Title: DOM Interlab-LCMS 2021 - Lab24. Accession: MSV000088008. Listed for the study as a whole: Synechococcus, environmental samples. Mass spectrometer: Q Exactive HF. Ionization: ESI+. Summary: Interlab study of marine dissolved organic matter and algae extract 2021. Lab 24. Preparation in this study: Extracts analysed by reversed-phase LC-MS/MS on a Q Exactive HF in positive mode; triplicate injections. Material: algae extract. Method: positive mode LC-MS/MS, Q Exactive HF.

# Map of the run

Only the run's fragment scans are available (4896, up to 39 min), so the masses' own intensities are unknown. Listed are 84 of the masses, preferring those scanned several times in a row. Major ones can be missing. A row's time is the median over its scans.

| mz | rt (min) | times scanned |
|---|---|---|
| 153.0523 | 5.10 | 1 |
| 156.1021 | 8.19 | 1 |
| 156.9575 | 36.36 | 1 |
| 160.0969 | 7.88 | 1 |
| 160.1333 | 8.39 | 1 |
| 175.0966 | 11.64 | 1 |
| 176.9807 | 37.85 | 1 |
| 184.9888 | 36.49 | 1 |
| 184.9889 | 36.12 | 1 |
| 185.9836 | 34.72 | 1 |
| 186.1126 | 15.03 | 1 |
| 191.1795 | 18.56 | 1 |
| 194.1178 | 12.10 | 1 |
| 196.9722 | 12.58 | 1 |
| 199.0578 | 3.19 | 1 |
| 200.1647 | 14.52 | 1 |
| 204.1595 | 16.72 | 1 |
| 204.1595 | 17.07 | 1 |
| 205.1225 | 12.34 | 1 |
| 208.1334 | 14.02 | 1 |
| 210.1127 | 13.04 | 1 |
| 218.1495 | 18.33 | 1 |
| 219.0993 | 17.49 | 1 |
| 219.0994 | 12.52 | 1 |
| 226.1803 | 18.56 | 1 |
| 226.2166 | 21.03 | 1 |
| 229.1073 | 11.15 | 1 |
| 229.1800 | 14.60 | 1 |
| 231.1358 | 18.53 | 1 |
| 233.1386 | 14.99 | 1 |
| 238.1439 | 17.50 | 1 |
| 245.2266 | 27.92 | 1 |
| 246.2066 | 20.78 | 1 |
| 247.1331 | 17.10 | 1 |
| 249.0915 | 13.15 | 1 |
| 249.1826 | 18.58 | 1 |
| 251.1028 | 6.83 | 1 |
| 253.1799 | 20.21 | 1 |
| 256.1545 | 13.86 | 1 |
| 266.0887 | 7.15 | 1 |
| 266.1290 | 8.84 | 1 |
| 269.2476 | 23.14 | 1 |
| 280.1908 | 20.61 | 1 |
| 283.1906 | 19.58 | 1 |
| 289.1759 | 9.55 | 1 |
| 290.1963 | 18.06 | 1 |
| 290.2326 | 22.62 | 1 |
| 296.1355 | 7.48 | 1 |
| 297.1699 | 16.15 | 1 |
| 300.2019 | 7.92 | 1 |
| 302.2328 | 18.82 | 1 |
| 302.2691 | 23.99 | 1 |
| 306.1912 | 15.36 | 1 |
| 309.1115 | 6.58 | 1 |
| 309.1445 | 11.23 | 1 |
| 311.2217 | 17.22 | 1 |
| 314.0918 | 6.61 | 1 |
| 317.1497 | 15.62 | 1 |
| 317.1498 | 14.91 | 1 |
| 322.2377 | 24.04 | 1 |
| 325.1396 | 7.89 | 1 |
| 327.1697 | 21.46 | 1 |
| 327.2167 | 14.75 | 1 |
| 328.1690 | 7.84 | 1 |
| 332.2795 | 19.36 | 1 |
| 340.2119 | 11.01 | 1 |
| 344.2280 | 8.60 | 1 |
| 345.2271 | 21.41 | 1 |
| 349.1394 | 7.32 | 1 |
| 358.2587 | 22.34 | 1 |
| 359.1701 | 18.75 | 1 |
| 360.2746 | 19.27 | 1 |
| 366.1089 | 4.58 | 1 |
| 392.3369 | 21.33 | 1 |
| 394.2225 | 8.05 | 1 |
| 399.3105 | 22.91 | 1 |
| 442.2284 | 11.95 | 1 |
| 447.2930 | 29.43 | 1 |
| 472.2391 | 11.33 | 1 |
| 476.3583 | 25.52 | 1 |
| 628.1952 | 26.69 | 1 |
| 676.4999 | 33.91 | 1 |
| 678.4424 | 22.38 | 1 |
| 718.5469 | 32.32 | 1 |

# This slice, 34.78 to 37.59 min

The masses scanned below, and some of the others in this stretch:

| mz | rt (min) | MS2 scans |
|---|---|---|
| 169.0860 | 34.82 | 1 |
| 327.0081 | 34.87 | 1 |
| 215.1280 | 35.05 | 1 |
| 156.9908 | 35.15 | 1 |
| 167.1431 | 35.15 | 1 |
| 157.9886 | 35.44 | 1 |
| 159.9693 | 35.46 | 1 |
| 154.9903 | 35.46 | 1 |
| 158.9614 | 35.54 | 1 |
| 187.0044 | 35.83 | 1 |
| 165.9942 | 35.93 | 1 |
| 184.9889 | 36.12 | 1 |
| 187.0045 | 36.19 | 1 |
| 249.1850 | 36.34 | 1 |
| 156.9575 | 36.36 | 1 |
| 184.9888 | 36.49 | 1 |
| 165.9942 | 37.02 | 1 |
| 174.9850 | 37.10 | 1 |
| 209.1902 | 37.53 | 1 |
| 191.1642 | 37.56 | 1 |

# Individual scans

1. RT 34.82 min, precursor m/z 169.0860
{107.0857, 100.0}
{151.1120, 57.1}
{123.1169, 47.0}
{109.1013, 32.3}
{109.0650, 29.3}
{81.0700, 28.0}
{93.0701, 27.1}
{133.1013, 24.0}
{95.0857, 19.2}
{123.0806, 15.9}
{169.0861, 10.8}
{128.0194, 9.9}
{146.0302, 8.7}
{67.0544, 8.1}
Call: C9H13O3+; most likely C9H12O3 as [M+H]+. No structure assigned.
Peak assignments:
169.0861: C9H13O3+ (precursor)
123.0806: C8H11O+ (CH2O2 lost)
109.0650: C7H9O+ (C2H4O2 lost)
107.0857: C8H11+ (CH2O3 lost)
95.0857: C7H11+ (C2H2O3 lost)
93.0701: C7H9+ (C2H4O3 lost)
81.0700: C6H9+ (C3H4O3 lost)
67.0544: C5H7+ (C4H6O3 lost)

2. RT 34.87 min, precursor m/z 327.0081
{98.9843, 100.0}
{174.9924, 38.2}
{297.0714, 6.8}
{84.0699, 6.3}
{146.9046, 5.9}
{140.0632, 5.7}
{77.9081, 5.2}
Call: Ion formula C9H19Cl3O4P+; adduct and structure open. Class: Organic phosphoric acids and derivatives.
Candidates for C9H18Cl3O4P [M+H]+, with the chance of each:
Tris(1-chloro-2-propyl)phosphate, CC(CCl)OP(=O)(OC(C)CCl)OC(C)CCl: 0.30
Tris(2-chloropropyl) phosphate, CC(Cl)COP(=O)(OCC(C)Cl)OCC(C)Cl: 0.12
not listed: 0.58

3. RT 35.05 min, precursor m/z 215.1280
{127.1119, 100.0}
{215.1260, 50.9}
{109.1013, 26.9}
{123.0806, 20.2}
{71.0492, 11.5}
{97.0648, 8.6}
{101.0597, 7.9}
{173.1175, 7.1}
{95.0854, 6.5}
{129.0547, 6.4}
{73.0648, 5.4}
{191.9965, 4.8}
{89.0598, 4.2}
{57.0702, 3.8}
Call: Candidate ion formulas, none certain: C11H19O4+, score 0.85. Under C11H19O4+: assigned ions: 173.1175 C9H17O3+, 129.0547 C6H9O3+, 127.1119 C8H15O+, 123.0806 C8H11O+, 109.1013 C8H13+, 101.0597 C5H9O2+, 97.0648 C6H9O+, 95.0854 C7H11+, 89.0598 C4H9O2+, 73.0648 C4H9O+, 71.0492 C4H7O+. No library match.

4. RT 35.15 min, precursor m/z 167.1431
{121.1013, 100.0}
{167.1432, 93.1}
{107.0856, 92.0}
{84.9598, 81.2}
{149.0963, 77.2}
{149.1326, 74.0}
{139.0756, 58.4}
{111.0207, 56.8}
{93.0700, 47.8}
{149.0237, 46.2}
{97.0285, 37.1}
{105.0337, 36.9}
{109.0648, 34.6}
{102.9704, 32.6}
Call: Ion formula C11H19O+; adduct and structure open.

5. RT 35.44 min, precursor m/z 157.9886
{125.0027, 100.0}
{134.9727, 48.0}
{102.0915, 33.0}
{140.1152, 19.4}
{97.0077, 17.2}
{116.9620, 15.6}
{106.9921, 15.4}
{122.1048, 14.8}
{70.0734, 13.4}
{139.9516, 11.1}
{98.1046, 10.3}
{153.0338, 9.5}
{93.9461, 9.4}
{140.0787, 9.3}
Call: Formula: undetermined. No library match.

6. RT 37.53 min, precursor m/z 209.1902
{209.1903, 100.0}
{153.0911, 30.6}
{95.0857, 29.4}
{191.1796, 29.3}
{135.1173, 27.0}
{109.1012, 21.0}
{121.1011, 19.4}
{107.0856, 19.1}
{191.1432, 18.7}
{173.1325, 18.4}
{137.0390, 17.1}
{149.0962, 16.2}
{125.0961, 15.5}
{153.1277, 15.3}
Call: Ion formula C14H25O+; adduct and structure open.
Peak assignments:
209.1903: C14H25O+ (precursor)
191.1796: C14H23+ (H2O lost)
153.1277: C10H17O+ (C4H8 lost)
135.1173: C10H15+ (C4H10O lost)
125.0961: C8H13O+ (C6H12 lost)
109.1012: C8H13+ (C6H12O lost)
107.0856: C8H11+ (C6H14O lost)
95.0857: C7H11+ (C7H14O lost)

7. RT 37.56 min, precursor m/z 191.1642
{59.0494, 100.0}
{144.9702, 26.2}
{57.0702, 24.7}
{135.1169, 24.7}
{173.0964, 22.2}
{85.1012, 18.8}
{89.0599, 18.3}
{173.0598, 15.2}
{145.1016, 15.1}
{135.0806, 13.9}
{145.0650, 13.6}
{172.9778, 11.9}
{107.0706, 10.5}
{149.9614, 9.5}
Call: C10H23O3+; most likely C10H22O3 as [M+H]+. No structure assigned.
Peak assignments:
107.0706: C4H11O3+ (C6H12 lost)
89.0599: C4H9O2+ (C6H14O lost)
85.1012: C6H13+ (C4H10O3 lost)
59.0494: C3H7O+ (C7H16O2 lost)
57.0702: C4H9+ (C6H14O3 lost)

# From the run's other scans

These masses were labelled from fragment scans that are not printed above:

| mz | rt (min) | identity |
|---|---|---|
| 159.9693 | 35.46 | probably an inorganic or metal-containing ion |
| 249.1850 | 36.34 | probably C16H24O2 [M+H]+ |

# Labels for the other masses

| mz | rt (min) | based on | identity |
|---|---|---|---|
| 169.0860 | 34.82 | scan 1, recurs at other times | probably C9H12O3 [M+H]+ (perhaps background, or a peak's tail) |
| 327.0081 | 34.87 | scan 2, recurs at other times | C9H19Cl3O4P+ (perhaps background, or a peak's tail) |
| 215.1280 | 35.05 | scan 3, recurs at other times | no label (perhaps background, or a peak's tail) |
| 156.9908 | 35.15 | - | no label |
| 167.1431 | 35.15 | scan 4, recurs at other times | probably C11H19O+ (perhaps background, or a peak's tail) |
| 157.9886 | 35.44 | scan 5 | no label |
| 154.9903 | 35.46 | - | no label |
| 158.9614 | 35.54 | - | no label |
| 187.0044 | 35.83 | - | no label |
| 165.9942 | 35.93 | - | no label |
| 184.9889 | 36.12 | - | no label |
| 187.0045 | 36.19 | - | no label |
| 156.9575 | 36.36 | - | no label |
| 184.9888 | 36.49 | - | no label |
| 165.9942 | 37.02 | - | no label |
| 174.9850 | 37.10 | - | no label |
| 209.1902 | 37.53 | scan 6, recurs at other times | C14H25O+ (perhaps background, or a peak's tail) |
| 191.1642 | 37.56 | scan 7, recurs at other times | probably C10H22O3 [M+H]+ (perhaps background, or a peak's tail) |